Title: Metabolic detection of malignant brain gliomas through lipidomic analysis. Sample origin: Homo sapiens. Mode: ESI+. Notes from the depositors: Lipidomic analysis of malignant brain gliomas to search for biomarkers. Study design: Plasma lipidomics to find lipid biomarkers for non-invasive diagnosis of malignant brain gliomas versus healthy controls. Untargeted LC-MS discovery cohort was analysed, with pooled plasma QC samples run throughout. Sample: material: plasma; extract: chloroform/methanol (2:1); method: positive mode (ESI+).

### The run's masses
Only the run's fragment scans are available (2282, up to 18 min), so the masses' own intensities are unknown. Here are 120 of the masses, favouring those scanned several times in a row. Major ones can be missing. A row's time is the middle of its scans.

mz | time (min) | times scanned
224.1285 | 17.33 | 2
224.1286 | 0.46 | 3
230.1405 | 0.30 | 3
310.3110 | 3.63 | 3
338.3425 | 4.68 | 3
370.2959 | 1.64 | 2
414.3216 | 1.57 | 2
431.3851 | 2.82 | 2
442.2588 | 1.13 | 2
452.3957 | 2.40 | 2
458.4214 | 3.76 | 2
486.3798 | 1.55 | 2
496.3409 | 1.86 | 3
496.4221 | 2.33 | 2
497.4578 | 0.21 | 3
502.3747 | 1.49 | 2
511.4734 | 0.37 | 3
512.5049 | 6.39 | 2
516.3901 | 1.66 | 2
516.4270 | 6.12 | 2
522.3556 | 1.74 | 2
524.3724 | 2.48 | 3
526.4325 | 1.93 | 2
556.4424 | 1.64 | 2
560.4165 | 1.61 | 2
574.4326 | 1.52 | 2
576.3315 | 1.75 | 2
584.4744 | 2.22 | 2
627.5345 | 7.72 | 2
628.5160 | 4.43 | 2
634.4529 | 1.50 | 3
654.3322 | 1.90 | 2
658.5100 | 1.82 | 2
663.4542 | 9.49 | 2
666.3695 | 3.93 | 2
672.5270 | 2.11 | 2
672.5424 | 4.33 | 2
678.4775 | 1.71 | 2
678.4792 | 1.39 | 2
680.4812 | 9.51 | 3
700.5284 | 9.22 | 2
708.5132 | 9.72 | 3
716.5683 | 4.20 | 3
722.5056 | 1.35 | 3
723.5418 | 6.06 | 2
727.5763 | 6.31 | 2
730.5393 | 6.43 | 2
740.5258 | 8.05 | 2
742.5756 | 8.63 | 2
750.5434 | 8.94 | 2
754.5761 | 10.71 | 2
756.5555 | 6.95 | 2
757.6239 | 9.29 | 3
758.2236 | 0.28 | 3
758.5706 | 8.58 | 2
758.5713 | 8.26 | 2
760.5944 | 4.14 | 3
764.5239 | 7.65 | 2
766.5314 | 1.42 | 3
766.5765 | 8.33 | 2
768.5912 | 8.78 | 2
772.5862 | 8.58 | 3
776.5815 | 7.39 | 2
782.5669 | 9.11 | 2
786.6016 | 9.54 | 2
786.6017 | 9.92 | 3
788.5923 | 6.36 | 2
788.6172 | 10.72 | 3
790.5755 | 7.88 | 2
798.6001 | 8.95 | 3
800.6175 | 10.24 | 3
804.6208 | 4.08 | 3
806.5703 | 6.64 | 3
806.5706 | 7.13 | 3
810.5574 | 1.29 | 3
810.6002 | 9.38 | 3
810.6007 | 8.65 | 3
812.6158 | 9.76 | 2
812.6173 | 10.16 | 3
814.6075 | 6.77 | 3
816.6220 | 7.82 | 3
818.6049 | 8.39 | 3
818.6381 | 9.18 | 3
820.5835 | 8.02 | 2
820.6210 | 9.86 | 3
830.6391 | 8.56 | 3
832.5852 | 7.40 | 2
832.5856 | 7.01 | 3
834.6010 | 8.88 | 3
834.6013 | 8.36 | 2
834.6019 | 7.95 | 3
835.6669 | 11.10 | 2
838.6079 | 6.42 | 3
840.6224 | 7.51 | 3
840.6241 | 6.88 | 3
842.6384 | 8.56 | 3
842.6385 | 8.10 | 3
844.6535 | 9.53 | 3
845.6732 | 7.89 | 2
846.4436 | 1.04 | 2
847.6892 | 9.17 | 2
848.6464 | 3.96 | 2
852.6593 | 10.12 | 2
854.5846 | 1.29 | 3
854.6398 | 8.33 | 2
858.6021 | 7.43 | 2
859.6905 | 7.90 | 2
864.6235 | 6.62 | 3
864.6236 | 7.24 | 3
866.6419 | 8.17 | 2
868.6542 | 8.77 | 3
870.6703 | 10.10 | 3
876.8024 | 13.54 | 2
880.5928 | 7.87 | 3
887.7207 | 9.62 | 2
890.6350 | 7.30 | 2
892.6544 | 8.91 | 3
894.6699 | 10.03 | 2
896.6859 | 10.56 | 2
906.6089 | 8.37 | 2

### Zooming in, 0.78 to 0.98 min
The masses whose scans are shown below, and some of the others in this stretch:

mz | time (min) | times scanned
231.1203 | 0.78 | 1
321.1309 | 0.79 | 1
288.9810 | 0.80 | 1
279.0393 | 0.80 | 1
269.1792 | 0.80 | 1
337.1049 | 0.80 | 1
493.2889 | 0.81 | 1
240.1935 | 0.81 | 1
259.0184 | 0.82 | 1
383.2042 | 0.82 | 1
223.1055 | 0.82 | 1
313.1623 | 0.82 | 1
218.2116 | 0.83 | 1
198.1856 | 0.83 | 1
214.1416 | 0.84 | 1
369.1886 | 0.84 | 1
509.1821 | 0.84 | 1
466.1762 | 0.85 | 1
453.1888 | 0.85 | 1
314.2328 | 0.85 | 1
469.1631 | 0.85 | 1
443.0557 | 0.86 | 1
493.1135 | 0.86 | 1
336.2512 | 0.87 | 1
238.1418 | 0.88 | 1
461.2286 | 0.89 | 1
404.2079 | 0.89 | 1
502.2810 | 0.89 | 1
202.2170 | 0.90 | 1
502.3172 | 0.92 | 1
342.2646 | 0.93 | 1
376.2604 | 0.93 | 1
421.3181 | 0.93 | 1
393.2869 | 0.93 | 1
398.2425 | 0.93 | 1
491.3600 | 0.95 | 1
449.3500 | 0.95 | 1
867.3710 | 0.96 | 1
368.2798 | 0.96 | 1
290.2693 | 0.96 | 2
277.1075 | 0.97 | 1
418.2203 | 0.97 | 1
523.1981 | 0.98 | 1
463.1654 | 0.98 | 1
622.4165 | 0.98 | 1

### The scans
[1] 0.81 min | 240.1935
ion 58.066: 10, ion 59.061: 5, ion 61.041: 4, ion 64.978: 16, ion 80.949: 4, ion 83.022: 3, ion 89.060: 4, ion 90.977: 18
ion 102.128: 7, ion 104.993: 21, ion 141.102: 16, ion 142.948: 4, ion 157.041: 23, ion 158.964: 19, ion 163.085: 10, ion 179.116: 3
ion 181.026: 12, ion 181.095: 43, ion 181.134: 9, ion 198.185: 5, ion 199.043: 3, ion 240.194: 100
The ion is C12H27NNaO2+. This ion alone may not settle the call. Some main peaks are unassigned, so the spectrum may be mixed.

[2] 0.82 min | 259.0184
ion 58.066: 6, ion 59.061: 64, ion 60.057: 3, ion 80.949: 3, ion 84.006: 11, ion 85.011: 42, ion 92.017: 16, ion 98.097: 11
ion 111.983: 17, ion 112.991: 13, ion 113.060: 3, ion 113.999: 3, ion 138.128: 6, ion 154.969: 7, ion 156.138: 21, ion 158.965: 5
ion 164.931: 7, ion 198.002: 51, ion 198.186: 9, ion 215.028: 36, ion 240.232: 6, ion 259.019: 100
Likely formula C7H12N2O3S2 ([M+Na]+, ion C7H12N2NaO3S2+).
Peak formulas, by exact mass: 58.066 = C3H8N+; 59.061 = C2H7N2+; 84.006 = CH3NNaO2+; 85.011 = C4H5S+; 92.017 = C2H6NOS+; 98.097 = C6H12N+; 111.983 = C2H3NNaOS+; 113.060 = C6H9O2+; 198.002 = C6H9NNaOS2+; 259.019 = C7H12N2NaO3S2+ precursor
Possible structures for C7H12N2O3S2 [M+Na]+ (probability): NC(=O)CSSCC=CCOC(N)=O (in silico) 12%; something else 88%

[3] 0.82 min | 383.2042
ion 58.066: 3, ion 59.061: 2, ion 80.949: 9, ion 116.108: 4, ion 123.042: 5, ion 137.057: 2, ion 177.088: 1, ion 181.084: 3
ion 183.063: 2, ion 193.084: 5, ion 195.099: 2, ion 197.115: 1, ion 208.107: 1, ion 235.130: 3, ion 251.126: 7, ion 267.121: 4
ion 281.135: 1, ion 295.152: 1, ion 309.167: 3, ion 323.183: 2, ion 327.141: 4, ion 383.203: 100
Fragments with one fitting formula: 116.108 C6H14NO+, 59.061 C2H7N2+, 58.066 C3H8N+.

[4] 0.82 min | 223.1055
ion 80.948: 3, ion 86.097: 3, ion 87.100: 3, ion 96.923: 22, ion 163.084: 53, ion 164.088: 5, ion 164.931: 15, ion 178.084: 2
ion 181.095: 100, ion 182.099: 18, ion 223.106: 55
Mass differences fit C2H2O to 181.095, C2H4O2 to 163.084.

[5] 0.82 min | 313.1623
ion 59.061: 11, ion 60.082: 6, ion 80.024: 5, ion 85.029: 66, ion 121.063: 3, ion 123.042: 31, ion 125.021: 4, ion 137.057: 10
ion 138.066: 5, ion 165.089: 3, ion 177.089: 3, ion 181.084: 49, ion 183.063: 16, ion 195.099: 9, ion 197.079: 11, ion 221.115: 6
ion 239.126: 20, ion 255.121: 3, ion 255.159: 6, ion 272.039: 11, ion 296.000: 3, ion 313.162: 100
Fragments with one fitting formula: 85.029 C4H5O2+, 60.082 C3H10N+, 59.061 C2H7N2+. Possible markers: 85.029 (the acylcarnitine marker).

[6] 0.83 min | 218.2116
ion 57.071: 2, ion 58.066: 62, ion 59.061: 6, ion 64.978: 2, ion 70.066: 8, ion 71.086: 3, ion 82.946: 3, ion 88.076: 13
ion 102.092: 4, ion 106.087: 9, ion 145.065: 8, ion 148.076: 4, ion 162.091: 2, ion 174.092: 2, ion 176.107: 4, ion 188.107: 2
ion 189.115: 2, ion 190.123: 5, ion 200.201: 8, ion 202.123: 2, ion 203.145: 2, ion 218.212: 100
Likely formula C12H27NO2 ([M+H]+, ion C12H28NO2+).
Peak formulas, by exact mass: 58.066 = C3H8N+; 70.066 = C4H8N+; 71.086 = C5H11+; 88.076 = C4H10NO+; 102.092 = C5H12NO+; 106.087 = C4H12NO2+; 200.201 = C12H26NO+; 218.212 = C12H28NO2+ precursor
Possible structures (probability): Dodecanoic acid, CCCCCCCCCCCC(=O)O as [M+NH4]+ 10%; 1-amino-2-methyl-3-octoxypropan-2-ol, CCCCCCCCOCC(C)(O)CN as [M+H]+ 4%; something else 86%

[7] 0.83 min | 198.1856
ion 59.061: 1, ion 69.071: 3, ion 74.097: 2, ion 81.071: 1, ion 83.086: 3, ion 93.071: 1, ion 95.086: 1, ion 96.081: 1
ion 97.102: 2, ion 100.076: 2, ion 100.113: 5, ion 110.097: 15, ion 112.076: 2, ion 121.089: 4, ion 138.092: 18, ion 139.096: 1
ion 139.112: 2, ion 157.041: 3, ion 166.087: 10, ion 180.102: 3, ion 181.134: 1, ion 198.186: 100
Ion formula probably C12H24NO+.

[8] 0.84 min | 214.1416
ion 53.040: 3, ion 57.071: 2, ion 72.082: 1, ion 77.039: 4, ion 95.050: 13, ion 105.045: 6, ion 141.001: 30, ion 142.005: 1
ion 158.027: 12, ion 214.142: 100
The ion is C9H21NNaO3+. This ion alone may not settle the call.

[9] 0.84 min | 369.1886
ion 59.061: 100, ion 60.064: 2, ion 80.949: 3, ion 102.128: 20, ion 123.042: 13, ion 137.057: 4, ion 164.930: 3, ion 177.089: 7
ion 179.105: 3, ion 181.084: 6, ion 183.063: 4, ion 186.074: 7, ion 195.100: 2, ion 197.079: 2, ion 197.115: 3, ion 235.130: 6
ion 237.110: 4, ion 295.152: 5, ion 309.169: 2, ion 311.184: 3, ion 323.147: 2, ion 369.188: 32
Fragments with one fitting formula: 102.128 C6H16N+, 59.061 C2H7N2+. Ranked ion formulas (unconfirmed): C15H25N6O5+ 0.09.

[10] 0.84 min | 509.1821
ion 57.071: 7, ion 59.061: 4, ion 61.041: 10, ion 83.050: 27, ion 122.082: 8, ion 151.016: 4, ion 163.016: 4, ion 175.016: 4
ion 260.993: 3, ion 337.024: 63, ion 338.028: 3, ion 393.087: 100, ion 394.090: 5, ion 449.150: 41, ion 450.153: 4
Fragments with one fitting formula: 122.082 C4H12NO3+, 83.050 C5H7O+, 57.071 C4H9+.

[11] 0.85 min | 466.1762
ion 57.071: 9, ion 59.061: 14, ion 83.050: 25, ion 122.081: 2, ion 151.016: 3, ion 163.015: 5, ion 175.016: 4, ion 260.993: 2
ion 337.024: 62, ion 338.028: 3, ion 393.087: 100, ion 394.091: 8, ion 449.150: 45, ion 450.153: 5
Fragments with one fitting formula: 83.050 C5H7O+, 59.061 C2H7N2+, 57.071 C4H9+. Ranked ion formulas (unconfirmed): C23H25ClN7O2+ 0.13.

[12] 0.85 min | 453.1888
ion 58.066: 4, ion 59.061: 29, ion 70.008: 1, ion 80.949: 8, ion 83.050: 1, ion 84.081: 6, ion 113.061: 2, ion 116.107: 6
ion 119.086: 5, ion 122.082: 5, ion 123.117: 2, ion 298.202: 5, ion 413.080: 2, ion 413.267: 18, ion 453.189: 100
Fragments with one fitting formula: 123.117 C9H15+, 122.082 C4H12NO3+, 119.086 C9H11+, 116.107 C6H14NO+, 113.061 C6H9O2+, 84.081 C5H10N+, 59.061 C2H7N2+, 58.066 C3H8N+. Possible markers: 84.081 (lysine or pipecolate immonium).

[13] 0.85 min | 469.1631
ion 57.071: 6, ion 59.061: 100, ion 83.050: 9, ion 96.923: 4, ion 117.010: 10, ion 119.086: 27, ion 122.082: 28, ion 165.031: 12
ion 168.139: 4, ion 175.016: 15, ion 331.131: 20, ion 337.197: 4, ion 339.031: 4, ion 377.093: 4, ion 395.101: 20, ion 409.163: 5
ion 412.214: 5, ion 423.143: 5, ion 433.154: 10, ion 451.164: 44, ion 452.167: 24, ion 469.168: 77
Fragments with one fitting formula: 122.082 C4H12NO3+, 119.086 C9H11+, 83.050 C5H7O+, 59.061 C2H7N2+, 57.071 C4H9+.

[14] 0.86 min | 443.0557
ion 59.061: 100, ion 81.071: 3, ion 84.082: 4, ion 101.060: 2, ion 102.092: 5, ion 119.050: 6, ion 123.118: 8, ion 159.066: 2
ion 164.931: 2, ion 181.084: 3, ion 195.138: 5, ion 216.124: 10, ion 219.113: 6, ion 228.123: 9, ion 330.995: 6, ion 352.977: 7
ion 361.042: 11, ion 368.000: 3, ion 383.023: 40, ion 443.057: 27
Fragments with one fitting formula: 123.118 C9H15+, 59.061 C2H7N2+.

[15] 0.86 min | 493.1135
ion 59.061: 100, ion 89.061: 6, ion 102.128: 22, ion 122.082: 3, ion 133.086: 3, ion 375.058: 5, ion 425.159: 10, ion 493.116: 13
Fragments with one fitting formula: 102.128 C6H16N+, 89.061 C4H9O2+, 59.061 C2H7N2+.

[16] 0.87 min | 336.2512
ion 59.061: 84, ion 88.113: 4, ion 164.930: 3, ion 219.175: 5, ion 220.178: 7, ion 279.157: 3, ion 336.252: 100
Fragments with one fitting formula: 88.113 C5H14N+, 59.061 C2H7N2+.

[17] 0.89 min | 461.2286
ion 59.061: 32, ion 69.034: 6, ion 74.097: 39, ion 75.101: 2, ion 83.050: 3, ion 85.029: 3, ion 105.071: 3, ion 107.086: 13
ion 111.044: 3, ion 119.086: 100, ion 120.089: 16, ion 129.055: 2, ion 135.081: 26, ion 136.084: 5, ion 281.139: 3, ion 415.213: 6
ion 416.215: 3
Fragments with one fitting formula: 119.086 C9H11+, 107.086 C8H11+, 74.097 C4H12N+, 69.034 C4H5O+, 59.061 C2H7N2+.

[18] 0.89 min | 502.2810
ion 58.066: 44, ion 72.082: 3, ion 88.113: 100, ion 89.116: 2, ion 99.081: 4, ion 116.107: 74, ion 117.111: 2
Ion formula probably C28H40NO7+. This ion alone may not settle the call.
Peak formulas, by exact mass: 58.066 = C3H8N+; 88.113 = C5H14N+; 99.081 = C6H11O+; 116.107 = C6H14NO+

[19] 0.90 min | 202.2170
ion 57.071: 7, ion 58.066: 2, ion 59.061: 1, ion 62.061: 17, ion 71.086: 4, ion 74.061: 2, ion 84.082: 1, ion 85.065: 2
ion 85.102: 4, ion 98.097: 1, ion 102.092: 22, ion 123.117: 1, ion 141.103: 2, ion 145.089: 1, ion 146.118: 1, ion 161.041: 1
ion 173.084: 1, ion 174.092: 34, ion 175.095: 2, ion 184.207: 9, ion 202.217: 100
Ion formula probably C12H28NO+.
Peak formulas, by exact mass: 57.071 = C4H9+; 58.066 = C3H8N+; 62.061 = C2H8NO+; 71.086 = C5H11+; 74.061 = C3H8NO+; 85.065 = C5H9O+; 85.102 = C6H13+; 98.097 = C6H12N+; 102.092 = C5H12NO+; 184.207 = C12H26N+; 202.217 = C12H28NO+ precursor
Possible structures for C12H27NO [M+H]+ (probability): 2-(decan-2-ylamino)ethanol, CCCCCCCCC(C)NCCO 18%; something else 82%

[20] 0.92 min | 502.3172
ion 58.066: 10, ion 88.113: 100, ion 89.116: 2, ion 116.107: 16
Ion formula probably C29H44NO6+. This scan alone may not settle the call.

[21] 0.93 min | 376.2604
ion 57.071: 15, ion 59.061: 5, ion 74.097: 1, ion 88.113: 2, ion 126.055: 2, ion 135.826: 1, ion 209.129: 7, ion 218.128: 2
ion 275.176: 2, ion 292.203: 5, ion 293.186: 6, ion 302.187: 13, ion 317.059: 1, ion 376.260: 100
Likely CC(C)(C)C(=O)Nc1cc(NC(=O)C(C)(C)C)cc(NC(=O)C(C)(C)C)c1 (C21H33N3O3, [M+H]+).
Peak formulas, by exact mass: 57.071 = C4H9+ from *C(C)(C)C; 59.061 = C2H7N2+; 74.097 = C4H12N+; 88.113 = C5H14N+; 126.055 = C6H8NO2+; 209.129 = C11H17N2O2+; 292.203 = C16H26N3O2+ from *Nc1cc(NC(=O)C(C)(C)C)cc(NC(=O)C(C)(C)C)c1; 302.187 = C17H24N3O2+; 376.260 = C21H34N3O3+ precursor
Possible structures for C21H33N3O3 [M+H]+ (probability): CC(C)(C)C(=O)Nc1cc(NC(=O)C(C)(C)C)cc(NC(=O)C(C)(C)C)c1 73%; something else 27%

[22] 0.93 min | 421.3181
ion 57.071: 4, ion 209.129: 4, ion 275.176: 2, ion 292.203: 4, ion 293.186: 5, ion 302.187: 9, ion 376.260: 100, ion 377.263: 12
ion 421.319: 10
Ranked ion formulas (unconfirmed): C23H41N4O3+ 0.45.

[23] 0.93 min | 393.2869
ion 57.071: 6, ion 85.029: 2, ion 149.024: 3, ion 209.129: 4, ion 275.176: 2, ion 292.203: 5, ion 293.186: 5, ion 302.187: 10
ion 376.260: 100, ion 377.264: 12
Elutes with scan 21, and together they fit one molecule, C21H33N3O3, as [M+H]+ there and [M+NH4]+ here. Tentatively CC(C)(C)C(=O)Nc1cc(NC(=O)C(C)(C)C)cc(NC(=O)C(C)(C)C)c1 (C21H33N3O3, [M+NH4]+). Likely class: Benzene and substituted derivatives.
Peak formulas, by exact mass: 57.071 = C4H9+; 209.129 = C11H17N2O2+; 292.203 = C16H26N3O2+; 376.260 = C21H34N3O3+
Possible structures for C21H33N3O3 [M+NH4]+ (probability): CC(C)(C)C(=O)Nc1cc(NC(=O)C(C)(C)C)cc(NC(=O)C(C)(C)C)c1 67%; N-[3,5-bis(2-methylbutanoylamino)phenyl]-2-methylbutanamide, CCC(C)C(=O)Nc1cc(NC(=O)C(C)CC)cc(NC(=O)C(C)CC)c1 5%; something else 28%

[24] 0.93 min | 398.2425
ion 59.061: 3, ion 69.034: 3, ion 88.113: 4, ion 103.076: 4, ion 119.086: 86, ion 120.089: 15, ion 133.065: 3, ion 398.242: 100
Appears at about the same time as scan 21, and together they fit one molecule, C21H33N3O3, as [M+H]+ there and [M+Na]+ here. So this ion is probably C21H33N3NaO3+.
Peak formulas, by exact mass: 88.113 = C5H14N+; 103.076 = C5H11O2+; 119.086 = C9H11+; 398.242 = C21H33N3NaO3+ precursor

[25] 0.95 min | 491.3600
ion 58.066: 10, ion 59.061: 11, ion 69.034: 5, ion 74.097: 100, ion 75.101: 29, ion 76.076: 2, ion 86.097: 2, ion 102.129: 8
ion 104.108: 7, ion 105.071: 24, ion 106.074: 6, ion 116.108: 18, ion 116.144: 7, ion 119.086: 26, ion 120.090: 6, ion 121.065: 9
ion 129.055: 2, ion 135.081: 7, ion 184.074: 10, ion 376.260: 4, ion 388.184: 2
Fragments with one fitting formula: 121.065 C8H9O+, 119.086 C9H11+, 116.144 C7H18N+, 116.108 C6H14NO+, 105.071 C8H9+, 104.108 C5H14NO+, 102.129 C6H16N+, 74.097 C4H12N+, 69.034 C4H5O+, 59.061 C2H7N2+, 58.066 C3H8N+. Ranked ion formulas (unconfirmed): C27H47N4O4+ 0.12.

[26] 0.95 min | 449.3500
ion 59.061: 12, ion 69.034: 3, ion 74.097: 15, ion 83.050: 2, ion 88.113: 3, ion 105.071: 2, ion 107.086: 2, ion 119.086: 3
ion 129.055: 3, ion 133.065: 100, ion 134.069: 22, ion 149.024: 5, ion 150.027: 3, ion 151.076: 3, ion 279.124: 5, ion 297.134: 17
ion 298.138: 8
Fragments with one fitting formula: 74.097 C4H12N+, 59.061 C2H7N2+. Ranked ion formulas (unconfirmed): C25H45N4O3+ 0.28.

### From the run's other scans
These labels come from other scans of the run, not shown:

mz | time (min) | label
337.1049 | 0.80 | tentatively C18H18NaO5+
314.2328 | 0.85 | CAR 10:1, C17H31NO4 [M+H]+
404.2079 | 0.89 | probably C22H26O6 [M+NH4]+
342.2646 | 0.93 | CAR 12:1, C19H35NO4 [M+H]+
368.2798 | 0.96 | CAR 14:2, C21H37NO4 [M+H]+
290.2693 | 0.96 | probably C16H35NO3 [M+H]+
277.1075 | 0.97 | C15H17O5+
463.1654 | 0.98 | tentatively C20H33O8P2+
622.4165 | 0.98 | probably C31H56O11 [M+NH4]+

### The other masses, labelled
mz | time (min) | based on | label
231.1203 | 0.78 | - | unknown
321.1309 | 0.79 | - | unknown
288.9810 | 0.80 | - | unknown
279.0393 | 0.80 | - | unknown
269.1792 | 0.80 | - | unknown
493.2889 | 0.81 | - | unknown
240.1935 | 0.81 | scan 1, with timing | probably [M+Na]+ of the molecule that gives 218.2116 (C12H27NO2)
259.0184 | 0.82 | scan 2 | probably C7H12N2O3S2 [M+Na]+
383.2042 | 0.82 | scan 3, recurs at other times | unknown (perhaps background, or a peak's tail)
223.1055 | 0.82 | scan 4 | unknown
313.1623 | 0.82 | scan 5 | unknown
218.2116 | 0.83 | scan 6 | probably C12H27NO2 [M+H]+
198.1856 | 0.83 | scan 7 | tentatively C12H24NO+
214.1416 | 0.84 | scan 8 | probably C9H21NNaO3+
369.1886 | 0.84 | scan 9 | unknown
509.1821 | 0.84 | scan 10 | unknown
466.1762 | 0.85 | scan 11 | unknown
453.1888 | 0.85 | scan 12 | unknown
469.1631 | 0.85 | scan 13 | unknown
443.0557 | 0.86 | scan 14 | unknown
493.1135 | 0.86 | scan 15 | unknown
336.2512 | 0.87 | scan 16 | unknown
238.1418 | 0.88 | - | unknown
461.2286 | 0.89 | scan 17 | unknown
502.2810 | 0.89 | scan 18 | tentatively C28H40NO7+
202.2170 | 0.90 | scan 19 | tentatively C12H28NO+
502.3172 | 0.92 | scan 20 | tentatively C29H44NO6+
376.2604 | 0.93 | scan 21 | likely CC(C)(C)C(=O)Nc1cc(NC(=O)C(C)(C)C)cc(NC(=O)C(C)(C)C)c1, C21H33N3O3 [M+H]+, usually a lab contaminant
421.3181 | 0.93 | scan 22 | unknown
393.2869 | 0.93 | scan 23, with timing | probably [M+NH4]+ of the molecule that gives 376.2604 (C21H33N3O3), usually a lab contaminant
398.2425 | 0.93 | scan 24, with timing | probably [M+Na]+ of the molecule that gives 376.2604 (C21H33N3O3), usually a lab contaminant
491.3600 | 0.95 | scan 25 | unknown
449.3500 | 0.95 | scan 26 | unknown
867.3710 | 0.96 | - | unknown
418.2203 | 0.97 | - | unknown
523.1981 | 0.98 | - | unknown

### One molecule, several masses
- At 0.83 min, 2 masses probably come from one molecule, C12H27NO2: 218.2116 [M+H]+ and 240.1935 [M+Na]+.
- At 0.93 min, 3 masses probably come from one molecule, likely CC(C)(C)C(=O)Nc1cc(NC(=O)C(C)(C)C)cc(NC(=O)C(C)(C)C)c1 (C21H33N3O3), usually a lab contaminant: 376.2604 [M+H]+, 398.2425 [M+Na]+ and 393.2869 [M+NH4]+.